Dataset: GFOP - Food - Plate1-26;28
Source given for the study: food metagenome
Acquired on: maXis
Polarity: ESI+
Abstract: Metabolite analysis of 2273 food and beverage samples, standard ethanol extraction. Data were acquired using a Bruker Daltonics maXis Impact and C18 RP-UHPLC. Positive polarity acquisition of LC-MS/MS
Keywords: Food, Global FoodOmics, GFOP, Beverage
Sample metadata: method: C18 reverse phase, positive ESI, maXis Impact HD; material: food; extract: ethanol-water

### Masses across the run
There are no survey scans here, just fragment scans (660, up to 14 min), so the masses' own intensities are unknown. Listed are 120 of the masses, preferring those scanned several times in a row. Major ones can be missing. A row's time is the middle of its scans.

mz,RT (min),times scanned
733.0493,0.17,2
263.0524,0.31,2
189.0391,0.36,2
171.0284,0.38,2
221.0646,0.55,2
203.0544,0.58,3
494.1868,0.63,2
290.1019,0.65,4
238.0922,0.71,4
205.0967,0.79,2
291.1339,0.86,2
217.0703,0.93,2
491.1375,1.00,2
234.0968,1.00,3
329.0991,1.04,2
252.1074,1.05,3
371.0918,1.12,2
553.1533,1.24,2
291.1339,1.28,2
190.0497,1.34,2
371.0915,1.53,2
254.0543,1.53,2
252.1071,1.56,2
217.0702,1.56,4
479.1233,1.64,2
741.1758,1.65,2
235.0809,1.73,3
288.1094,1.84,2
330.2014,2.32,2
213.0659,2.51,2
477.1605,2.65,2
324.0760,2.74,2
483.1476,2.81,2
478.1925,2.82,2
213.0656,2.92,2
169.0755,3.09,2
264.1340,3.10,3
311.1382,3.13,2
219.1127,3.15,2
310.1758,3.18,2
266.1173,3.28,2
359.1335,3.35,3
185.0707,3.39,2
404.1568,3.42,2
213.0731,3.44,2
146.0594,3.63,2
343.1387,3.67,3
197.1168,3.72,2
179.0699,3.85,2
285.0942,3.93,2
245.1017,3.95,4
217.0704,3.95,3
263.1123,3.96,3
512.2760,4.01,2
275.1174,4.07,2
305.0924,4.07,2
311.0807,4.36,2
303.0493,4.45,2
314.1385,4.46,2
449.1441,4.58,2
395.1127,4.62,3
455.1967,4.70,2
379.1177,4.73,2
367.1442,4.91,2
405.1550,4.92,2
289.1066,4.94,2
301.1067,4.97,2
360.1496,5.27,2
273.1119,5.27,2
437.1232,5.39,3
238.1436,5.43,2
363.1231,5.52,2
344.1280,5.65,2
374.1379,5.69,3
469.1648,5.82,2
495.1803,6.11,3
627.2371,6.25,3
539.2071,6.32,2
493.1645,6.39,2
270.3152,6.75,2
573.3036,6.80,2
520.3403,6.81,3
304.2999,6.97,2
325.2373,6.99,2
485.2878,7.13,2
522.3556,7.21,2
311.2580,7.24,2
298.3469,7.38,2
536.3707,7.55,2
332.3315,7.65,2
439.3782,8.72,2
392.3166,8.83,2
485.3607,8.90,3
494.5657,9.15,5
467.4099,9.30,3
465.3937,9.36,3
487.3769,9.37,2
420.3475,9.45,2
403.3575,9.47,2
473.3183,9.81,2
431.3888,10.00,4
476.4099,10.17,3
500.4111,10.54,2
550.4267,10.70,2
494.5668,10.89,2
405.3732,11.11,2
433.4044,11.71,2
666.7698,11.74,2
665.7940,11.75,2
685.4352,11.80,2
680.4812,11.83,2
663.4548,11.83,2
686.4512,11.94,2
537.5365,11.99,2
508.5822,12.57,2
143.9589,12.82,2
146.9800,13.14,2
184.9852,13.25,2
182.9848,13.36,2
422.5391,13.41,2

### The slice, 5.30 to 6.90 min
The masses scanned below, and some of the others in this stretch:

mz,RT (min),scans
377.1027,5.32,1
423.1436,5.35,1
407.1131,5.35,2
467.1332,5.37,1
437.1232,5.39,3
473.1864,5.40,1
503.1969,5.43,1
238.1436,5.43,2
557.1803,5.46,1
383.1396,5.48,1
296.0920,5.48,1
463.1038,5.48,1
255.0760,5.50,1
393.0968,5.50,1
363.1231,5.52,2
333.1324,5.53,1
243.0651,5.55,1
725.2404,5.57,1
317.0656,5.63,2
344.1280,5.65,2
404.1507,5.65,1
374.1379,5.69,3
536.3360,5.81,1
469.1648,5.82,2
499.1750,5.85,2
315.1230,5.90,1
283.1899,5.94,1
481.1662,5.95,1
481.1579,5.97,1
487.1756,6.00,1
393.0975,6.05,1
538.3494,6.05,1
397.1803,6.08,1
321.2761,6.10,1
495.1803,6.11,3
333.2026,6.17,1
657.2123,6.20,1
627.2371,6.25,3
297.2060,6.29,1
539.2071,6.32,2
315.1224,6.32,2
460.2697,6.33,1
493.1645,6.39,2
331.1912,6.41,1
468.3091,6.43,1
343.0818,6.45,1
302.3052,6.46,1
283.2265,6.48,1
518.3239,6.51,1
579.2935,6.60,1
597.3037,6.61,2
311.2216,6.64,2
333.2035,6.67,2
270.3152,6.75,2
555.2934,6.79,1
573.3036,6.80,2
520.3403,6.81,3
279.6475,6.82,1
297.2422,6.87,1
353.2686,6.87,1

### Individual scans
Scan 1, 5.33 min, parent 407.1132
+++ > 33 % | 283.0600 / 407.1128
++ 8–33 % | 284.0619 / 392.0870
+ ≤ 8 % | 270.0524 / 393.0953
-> Ion formula probably C23H19O7+. Confidence 0.63.
Peak assignments: 283.0600 C16H11O5+; 392.0870 C22H16O7+•; 393.0953 C22H17O7+ (loss of CH2); 407.1128 precursor

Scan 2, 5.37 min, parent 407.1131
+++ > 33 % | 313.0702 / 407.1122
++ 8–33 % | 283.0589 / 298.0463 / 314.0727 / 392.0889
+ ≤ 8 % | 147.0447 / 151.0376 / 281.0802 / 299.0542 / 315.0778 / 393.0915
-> Ion formula probably C23H19O7+. Confidence 0.59.
Ranked candidates for C23H18O7 [M+H]+: COc1ccc(-c2cc(=O)c3c(O)cc(O)c(Cc4ccc(O)cc4)c3o2)cc1O, p=20%; other, p=80%
Peak assignments: 283.0589 C16H11O5+; 298.0463 C16H10O6+•; 299.0542 C16H11O6+; 313.0702 C17H13O6+ (loss of C6H6O); 392.0889 C22H16O7+•; 407.1122 precursor

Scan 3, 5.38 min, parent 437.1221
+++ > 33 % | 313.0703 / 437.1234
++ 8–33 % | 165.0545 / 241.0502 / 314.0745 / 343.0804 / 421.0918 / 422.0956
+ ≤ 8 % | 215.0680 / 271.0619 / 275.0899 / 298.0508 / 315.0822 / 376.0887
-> Ion formula probably C24H21O8+. Confidence 0.51.
Peak assignments: 165.0545 C9H9O3+; 275.0899 C15H15O5+; 313.0703 C17H13O6+; 343.0804 C18H15O7+ (loss of C6H6O); 421.0918 C23H17O8+ (loss of CH4); 437.1234 precursor

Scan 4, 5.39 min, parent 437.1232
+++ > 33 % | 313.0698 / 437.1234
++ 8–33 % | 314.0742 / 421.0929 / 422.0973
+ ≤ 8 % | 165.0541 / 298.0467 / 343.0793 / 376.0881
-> Ion formula probably C24H21O8+. Confidence 0.51.
Peak assignments: 313.0698 C17H13O6+; 422.0973 C23H18O8+•; 437.1234 precursor

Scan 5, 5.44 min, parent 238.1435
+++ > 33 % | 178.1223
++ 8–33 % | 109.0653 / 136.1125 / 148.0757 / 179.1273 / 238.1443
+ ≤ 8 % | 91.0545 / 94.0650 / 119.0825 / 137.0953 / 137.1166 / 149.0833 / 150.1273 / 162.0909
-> Ion C13H20NO3+, likely [M+H]+ of C13H19NO3; structure open. Confidence 0.88.
Peak assignments: 91.0545 C7H7+; 109.0653 C7H9O+; 136.1125 C9H14N+; 137.0953 C9H13O+; 148.0757 C9H10NO+ (loss of C4H10O2); 150.1273 C10H16N+ (loss of C3H4O3); 178.1223 C11H16NO+ (loss of C2H4O2); 238.1443 precursor

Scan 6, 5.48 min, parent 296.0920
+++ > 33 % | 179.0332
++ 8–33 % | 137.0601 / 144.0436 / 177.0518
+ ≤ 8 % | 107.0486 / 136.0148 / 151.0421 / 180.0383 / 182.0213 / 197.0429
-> [M+H]+ of C17H13NO4; a weak lead is Piperolactam D, COc1c(OC)c(O)c2c3c(cc4ccccc42)NC(=O)c13 or something close to it. A better scan would help confirm this. Confidence 0.53.
Peak assignments: 107.0486 C7H7O+; 137.0601 C8H9O2+; 144.0436 C9H6NO+; 179.0332 C9H7O4+

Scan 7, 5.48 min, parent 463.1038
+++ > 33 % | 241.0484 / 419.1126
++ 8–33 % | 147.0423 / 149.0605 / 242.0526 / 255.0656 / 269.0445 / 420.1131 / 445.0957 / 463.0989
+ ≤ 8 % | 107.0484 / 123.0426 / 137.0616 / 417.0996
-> Mass differences fit CO2 to 419.1126. Candidate ion formulas, none certain: C23H16FN4O6+, score 0.20.

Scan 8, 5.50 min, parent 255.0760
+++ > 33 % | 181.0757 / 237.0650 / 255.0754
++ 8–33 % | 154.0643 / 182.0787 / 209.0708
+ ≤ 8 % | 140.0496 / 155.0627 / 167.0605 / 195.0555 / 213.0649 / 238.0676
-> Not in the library, but it fragments like 3-(9H-pyrido(3,4-b)indol-1-yl)propanoic acid (O=C(O)CCc1nccc2c1[nH]c1ccccc12) offset by +13.9793 = +O -H2. That gives C14H10N2O3 ([M+H]+). Reads as CH2 oxidized to a carbonyl. Treat the relationship as a lead only.
Peak assignments: 140.0496 C10H6N+; 154.0643 C11H8N+; 167.0605 C11H7N2+ (loss of C3H4O3); 181.0757 C12H9N2+ (loss of C2H2O3); 195.0555 C12H7N2O+ (loss of C2H4O2); 209.0708 C13H9N2O+ (loss of CH2O2); 237.0650 C14H9N2O2+ (loss of H2O); 255.0754 precursor

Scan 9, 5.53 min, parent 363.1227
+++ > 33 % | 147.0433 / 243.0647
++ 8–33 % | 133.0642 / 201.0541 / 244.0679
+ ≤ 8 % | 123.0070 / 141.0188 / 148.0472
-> Ion C22H19O5+, likely [M+H]+ of C22H18O5; structure open. Confidence 0.94.
Ranked candidates for C22H18O5 [M+H]+: O=C1CC(c2ccc(O)cc2)Oc2c(Cc3ccccc3)c(O)cc(O)c21, p=24%; O=C1CC(c2ccc(O)cc2)Oc2cc(OCc3ccccc3)cc(O)c21, p=5%; other, p=71%
Peak assignments: 133.0642 C9H9O+; 147.0433 C9H7O2+; 201.0541 C12H9O3+; 243.0647 C14H11O4+

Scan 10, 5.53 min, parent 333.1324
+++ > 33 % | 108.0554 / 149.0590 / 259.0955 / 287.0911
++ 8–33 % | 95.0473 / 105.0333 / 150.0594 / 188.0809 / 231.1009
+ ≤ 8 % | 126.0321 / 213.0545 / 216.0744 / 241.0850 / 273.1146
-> Ion formula probably C18H21O6+. This ion alone may not settle the call. Confidence 0.56.
Peak assignments: 105.0333 C7H5O+; 149.0590 C9H9O2+; 213.0545 C13H9O3+; 231.1009 C14H15O3+; 241.0850 C15H13O3+ (loss of C3H8O3); 259.0955 C15H15O4+ (loss of C3H6O2); 287.0911 C16H15O5+ (loss of C2H6O)

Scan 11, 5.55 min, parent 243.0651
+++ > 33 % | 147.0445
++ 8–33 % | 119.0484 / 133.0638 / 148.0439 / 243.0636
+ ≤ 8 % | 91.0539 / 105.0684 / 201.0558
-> Ion formula probably C14H11O4+. Confidence 0.79.
Peak assignments: 91.0539 C7H7+; 119.0484 C8H7O+; 147.0445 C9H7O2+ (loss of C5H4O2); 243.0636 precursor

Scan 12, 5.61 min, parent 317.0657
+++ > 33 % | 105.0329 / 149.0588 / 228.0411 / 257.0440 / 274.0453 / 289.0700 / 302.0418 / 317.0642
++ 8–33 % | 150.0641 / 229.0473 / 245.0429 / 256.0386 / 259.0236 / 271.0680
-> The ion is C16H13O7+. Confidence 0.99.
Peak assignments: 105.0329 C7H5O+; 149.0588 C9H9O2+; 228.0411 C13H8O4+•; 245.0429 C13H9O5+ (loss of C3H4O2); 257.0440 C14H9O5+ (loss of C2H4O2); 259.0236 C13H7O6+ (loss of C3H6O); 274.0453 C14H10O6+•; 289.0700 C15H13O6+ (loss of CO); 302.0418 C15H10O7+•; 317.0642 precursor

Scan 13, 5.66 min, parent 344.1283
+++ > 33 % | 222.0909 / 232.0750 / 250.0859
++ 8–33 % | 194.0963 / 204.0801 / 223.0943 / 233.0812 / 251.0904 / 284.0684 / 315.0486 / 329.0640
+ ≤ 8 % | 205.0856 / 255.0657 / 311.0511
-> Ion C22H18NO3+, likely [M+H]+ of C22H17NO3; structure open. Confidence 0.96.
Peak assignments: 194.0963 C14H12N+; 204.0801 C15H10N+; 222.0909 C15H12NO+; 232.0750 C16H10NO+; 250.0859 C16H12NO2+ (loss of C6H6O)

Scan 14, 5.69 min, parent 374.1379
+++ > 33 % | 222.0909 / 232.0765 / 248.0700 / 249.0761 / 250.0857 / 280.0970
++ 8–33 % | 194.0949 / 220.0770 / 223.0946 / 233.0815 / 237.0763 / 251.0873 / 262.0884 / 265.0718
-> Ion C23H20NO4+, likely [M+H]+ of C23H19NO4; structure open. Confidence 0.96.
Peak assignments: 194.0949 C14H12N+; 222.0909 C15H12NO+; 248.0700 C16H10NO2+; 250.0857 C16H12NO2+; 265.0718 C16H11NO3+•; 280.0970 C17H14NO3+ (loss of C6H6O)

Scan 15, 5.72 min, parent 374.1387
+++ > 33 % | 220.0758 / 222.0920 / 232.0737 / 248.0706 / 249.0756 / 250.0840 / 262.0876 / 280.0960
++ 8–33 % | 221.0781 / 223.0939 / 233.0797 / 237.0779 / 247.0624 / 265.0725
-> Ion C23H20NO4+, likely [M+H]+ of C23H19NO4; structure open.

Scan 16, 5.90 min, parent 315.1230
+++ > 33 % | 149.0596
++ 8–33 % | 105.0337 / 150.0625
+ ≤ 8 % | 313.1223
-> [M+H]+ of C18H18O5, probably Diethylene glycol dibenzoate, O=C(OCCOCCOC(=O)c1ccccc1)c1ccccc1. Confidence 0.84.
Ranked candidates for C18H18O5 [M+H]+: Diethylene glycol dibenzoate, O=C(OCCOCCOC(=O)c1ccccc1)c1ccccc1, p=84%; other, p=16%
Peak assignments: 105.0337 C7H5O+ benzoyl; 149.0596 C9H9O2+ (piece *CCOC(=O)c1ccccc1)

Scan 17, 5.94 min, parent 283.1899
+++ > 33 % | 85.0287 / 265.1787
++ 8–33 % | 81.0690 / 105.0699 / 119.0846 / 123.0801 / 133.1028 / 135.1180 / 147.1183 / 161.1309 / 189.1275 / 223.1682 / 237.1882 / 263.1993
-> The ion is C16H27O4+. Confidence 0.95.
Ranked candidates for C16H26O4 [M+H]+: CC1CCC2C(C)C(C)OC3OC4(C)CCC1C32OO4, p=19%; other, p=81%
Peak assignments: 81.0690 C6H9+; 85.0287 C4H5O2+; 105.0699 C8H9+; 119.0846 C9H11+; 123.0801 C8H11O+; 189.1275 C13H17O+; 223.1682 C14H23O2+ (loss of C2H4O2); 265.1787 C16H25O3+ (loss of H2O)

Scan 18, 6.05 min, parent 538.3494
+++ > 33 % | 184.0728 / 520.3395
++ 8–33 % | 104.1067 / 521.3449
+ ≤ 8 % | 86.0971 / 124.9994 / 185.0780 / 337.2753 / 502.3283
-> Ion C26H53NO8P+, likely [M+H]+ of C26H52NO8P; structure open. Confidence 0.95. Likely class: Glycerophospholipids.
Peak assignments: 104.1067 C5H14NO+; 124.9994 C2H6O4P+; 184.0728 C5H15NO4P+; 502.3283 C26H49NO6P+ (loss of 2 H2O); 520.3395 C26H51NO7P+ (loss of H2O)

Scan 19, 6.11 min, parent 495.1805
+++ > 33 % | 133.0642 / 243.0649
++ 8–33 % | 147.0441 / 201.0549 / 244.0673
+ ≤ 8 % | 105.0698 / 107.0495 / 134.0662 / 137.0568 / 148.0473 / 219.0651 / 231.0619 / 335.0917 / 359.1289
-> Low-mass fragments fit 107.0495 C7H7O+, 105.0698 C8H9+.

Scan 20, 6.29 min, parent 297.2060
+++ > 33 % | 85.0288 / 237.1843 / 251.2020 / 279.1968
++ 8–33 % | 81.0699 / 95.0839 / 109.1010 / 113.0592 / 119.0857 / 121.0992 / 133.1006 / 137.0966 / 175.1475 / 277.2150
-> The ion is C17H29O4+. Confidence 0.96.
Peak assignments: 81.0699 C6H9+; 85.0288 C4H5O2+; 109.1010 C8H13+; 113.0592 C6H9O2+; 119.0857 C9H11+; 133.1006 C10H13+; 137.0966 C9H13O+; 175.1475 C13H19+; 237.1843 C15H25O2+ (loss of C2H4O2)

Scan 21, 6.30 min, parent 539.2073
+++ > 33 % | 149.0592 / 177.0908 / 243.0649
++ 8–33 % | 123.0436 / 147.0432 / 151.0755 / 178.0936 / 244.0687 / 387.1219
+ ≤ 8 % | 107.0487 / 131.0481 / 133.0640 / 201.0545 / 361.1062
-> Low-mass fragments fit 151.0755 C9H11O2+, 123.0436 C7H7O2+, 107.0487 C7H7O+. Candidate ion formulas, none certain: C21H35N2O14+, score 0.35.

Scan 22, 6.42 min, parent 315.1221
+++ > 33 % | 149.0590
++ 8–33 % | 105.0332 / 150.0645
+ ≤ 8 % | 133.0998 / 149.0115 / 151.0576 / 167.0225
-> [M+H]+ of C18H18O5, probably Diethylene glycol dibenzoate, O=C(OCCOCCOC(=O)c1ccccc1)c1ccccc1. Confidence 0.84.
Ranked candidates for C18H18O5 [M+H]+: Diethylene glycol dibenzoate, O=C(OCCOCCOC(=O)c1ccccc1)c1ccccc1, p=84%; other, p=16%
Peak assignments: 105.0332 C7H5O+ benzoyl; 149.0590 C9H9O2+ (piece *CCOC(=O)c1ccccc1)

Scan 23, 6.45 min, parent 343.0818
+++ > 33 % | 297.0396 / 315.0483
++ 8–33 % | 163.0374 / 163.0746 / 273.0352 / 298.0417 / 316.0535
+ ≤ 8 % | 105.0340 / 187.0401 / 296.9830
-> Ion formula probably C18H15O7+. Confidence 0.74.
Ranked candidates for C18H14O7 [M+H]+: CCOC(=O)c1oc2cc(O)cc(O)c2c(=O)c1-c1ccc(O)cc1, p=13%; CCOC(=O)c1c(C)cc2c(c1O)C(=O)c1c(O)cc(O)cc1C2=O, p=4%; other, p=83%
Peak assignments: 105.0340 C7H5O+; 163.0746 C10H11O2+; 297.0396 C16H9O6+ (loss of C2H6O); 315.0483 C16H11O7+ (loss of C2H4)

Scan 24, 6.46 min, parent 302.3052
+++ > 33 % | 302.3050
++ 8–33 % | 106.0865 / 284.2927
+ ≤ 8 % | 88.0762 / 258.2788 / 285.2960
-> The ion is C18H40NO2+. Confidence 1.00.
Peak assignments: 258.2788 C16H36NO+ (loss of C2H4O); 284.2927 C18H38NO+ (loss of H2O); 302.3050 precursor

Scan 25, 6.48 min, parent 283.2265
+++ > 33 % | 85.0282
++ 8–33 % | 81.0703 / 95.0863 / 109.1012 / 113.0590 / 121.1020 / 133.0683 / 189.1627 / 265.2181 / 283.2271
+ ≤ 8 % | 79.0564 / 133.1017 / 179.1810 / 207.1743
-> Ion formula probably C17H31O3+. This spectrum alone may not be enough to confirm it. Confidence 0.58.
Peak assignments: 81.0703 C6H9+; 85.0282 C4H5O2+; 109.1012 C8H13+; 113.0590 C6H9O2+; 133.1017 C10H13+; 189.1627 C14H21+; 207.1743 C14H23O+ (loss of C3H8O2); 283.2271 precursor

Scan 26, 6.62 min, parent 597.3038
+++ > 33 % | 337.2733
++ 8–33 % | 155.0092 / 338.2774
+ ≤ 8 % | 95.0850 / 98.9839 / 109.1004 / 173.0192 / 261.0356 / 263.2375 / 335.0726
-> A weak lead: LPI 18:2, C27H49O12P, [M+H]+. Confidence 0.67.
Peak assignments: 98.9839 H4O4P+; 109.1004 C8H13+; 155.0092 C3H8O5P+; 335.0726 C9H20O11P+; 337.2733 C21H37O3+

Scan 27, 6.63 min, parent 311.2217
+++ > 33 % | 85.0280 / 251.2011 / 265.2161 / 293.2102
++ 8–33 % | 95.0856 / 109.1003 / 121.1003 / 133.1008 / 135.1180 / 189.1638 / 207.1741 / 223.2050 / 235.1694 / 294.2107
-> Ion C18H31O4+, likely [M+H]+ of C18H30O4; structure open. Confidence 0.79.
Ranked candidates for C18H30O4 [M+H]+: octadecane-2,4,15,17-tetrone, CC(=O)CC(=O)CCCCCCCCCCC(=O)CC(C)=O, p=13%; other, p=87%
Peak assignments: 85.0280 C4H5O2+; 95.0856 C7H11+; 109.1003 C8H13+; 121.1003 C9H13+; 133.1008 C10H13+; 189.1638 C14H21+; 207.1741 C14H23O+; 223.2050 C15H27O+ (loss of C3H4O3); 235.1694 C15H23O2+ (loss of C3H8O2); 265.2161 C17H29O2+ (loss of CH2O2); 293.2102 C18H29O3+ (loss of H2O)

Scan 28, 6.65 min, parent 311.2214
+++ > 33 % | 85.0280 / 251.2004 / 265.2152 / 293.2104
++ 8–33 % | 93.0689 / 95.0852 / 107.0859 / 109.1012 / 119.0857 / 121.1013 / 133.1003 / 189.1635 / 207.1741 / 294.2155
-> The ion is C18H31O4+. Confidence 0.99.
Peak assignments: 85.0280 C4H5O2+; 93.0689 C7H9+; 95.0852 C7H11+; 107.0859 C8H11+; 109.1012 C8H13+; 119.0857 C9H11+; 121.1013 C9H13+; 133.1003 C10H13+; 189.1635 C14H21+; 207.1741 C14H23O+; 251.2004 C16H27O2+ (loss of C2H4O2); 265.2152 C17H29O2+ (loss of CH2O2); 293.2104 C18H29O3+ (loss of H2O)

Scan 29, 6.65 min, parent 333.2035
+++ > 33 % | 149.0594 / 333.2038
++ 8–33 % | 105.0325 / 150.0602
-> Elutes with scan 27, and together they fit one molecule, C18H30O4, as [M+H]+ there and [M+Na]+ here. The ion is then C18H30NaO4+.
Peak assignments: 105.0325 C7H5O+; 149.0594 C9H9O2+; 333.2038 precursor

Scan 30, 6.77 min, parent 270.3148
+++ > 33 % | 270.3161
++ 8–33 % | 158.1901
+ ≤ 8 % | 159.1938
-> The ion is C18H40N+. Confidence 1.00. Likely class: Organonitrogen compounds. Possibly formed in the source.
Peak assignments: 158.1901 C10H24N+; 270.3161 precursor

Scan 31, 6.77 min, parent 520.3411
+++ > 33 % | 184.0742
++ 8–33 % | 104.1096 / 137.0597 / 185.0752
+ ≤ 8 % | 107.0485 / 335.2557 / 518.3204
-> Ion formula probably C26H51NO7P+. A better scan would help confirm this. Confidence 0.64.
Peak assignments: 107.0485 C7H7O+; 137.0597 C8H9O2+; 335.2557 C21H35O3+

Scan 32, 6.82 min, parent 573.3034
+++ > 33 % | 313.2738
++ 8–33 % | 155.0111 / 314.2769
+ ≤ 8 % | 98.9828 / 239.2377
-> Ion formula probably C25H50O12P+. This ion alone may not settle the call. Confidence 0.71.
Peak assignments: 313.2738 C19H37O3+

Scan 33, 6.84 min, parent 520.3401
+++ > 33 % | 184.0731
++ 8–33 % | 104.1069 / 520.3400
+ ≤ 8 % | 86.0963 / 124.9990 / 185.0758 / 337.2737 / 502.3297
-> [M+H]+ of LPC 18:2, C26H50NO7P (rule-based lipid annotation).
Peak assignments: 104.1069 C5H14NO+; 124.9990 C2H6O4P+; 184.0731 C5H15NO4P+; 520.3400 precursor

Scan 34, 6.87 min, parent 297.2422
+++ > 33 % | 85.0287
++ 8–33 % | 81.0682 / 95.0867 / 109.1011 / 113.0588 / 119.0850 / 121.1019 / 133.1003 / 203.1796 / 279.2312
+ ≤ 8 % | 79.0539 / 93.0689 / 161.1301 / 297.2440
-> The ion is C18H33O3+. Confidence 0.99.
Peak assignments: 79.0539 C6H7+; 85.0287 C4H5O2+; 93.0689 C7H9+; 109.1011 C8H13+; 113.0588 C6H9O2+; 119.0850 C9H11+; 133.1003 C10H13+; 203.1796 C15H23+; 279.2312 C18H31O2+ (loss of H2O); 297.2440 precursor

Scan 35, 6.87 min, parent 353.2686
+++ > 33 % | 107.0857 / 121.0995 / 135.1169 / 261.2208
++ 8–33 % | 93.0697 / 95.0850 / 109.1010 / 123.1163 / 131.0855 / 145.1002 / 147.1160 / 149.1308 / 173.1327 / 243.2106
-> Ion C21H37O4+, likely [M+H]+ of C21H36O4; structure open. Confidence 0.98. Likely class: Fatty Acyls.
Peak assignments: 93.0697 C7H9+; 95.0850 C7H11+; 107.0857 C8H11+; 109.1010 C8H13+; 123.1163 C9H15+; 131.0855 C10H11+; 135.1169 C10H15+; 145.1002 C11H13+; 147.1160 C11H15+; 173.1327 C13H17+; 243.2106 C18H27+; 261.2208 C18H29O+ (loss of C3H8O3)

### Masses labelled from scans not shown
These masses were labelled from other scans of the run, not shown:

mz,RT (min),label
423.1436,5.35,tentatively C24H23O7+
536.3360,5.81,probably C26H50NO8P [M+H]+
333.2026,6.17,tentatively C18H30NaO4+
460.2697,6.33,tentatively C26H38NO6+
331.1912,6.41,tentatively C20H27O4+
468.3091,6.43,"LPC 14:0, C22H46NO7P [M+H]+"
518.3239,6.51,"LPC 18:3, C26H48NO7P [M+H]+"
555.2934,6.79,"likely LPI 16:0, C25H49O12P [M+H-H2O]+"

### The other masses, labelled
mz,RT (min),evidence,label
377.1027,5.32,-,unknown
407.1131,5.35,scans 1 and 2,tentatively C23H19O7+
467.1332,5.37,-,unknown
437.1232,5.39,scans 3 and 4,tentatively C24H21O8+
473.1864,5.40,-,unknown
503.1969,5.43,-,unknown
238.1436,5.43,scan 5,probably C13H19NO3 [M+H]+
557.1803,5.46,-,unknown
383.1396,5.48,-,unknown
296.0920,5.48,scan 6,"tentatively Piperolactam D or an isomer, C17H13NO4 [M+H]+"
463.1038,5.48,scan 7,unknown
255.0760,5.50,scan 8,probably C14H10N2O3 [M+H]+
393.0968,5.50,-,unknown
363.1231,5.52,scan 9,probably C22H18O5 [M+H]+
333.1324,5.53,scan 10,tentatively C18H21O6+
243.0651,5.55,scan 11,tentatively C14H11O4+
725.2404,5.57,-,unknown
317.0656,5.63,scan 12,C16H13O7+
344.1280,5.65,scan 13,probably C22H17NO3 [M+H]+
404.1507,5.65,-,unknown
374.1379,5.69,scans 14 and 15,probably C23H19NO4 [M+H]+
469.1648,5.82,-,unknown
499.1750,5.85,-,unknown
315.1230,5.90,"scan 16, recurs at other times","likely Diethylene glycol dibenzoate, C18H18O5 [M+H]+, usually a lab contaminant (perhaps background, or a peak's tail)"
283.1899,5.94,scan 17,C16H27O4+
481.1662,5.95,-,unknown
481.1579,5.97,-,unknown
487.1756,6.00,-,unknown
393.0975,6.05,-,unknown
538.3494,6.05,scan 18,probably C26H52NO8P [M+H]+
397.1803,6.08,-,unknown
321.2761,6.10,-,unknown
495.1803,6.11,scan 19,unknown
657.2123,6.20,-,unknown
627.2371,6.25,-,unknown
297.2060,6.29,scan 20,C17H29O4+
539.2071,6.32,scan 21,unknown
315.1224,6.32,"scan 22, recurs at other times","likely Diethylene glycol dibenzoate, C18H18O5 [M+H]+, usually a lab contaminant (perhaps background, or a peak's tail)"
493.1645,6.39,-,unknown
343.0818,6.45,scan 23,tentatively C18H15O7+
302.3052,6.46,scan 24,C18H40NO2+
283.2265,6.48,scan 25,tentatively C17H31O3+
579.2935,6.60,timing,probably [M+H-H2O]+ of the molecule that gives 597.3037 (tentatively LPI 18:2)
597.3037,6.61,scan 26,"tentatively LPI 18:2, C27H49O12P [M+H]+"
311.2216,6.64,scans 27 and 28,probably C18H30O4 [M+H]+
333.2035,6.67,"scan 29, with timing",probably [M+Na]+ of the molecule that gives 311.2216 (C18H30O4)
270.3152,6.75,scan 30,C18H40N+
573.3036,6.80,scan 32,tentatively C25H50O12P+
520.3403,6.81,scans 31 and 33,"LPC 18:2, C26H50NO7P [M+H]+"
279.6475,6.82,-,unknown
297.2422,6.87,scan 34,C18H33O3+
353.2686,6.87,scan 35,probably C21H36O4 [M+H]+

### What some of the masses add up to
- At 6.61 min, 2 masses probably come from one molecule, tentatively LPI 18:2 (C27H49O12P): 597.3037 [M+H]+ and 579.2935 [M+H-H2O]+.
- At 6.64 min, 2 masses probably come from one molecule, C18H30O4: 311.2216 [M+H]+ and 333.2035 [M+Na]+.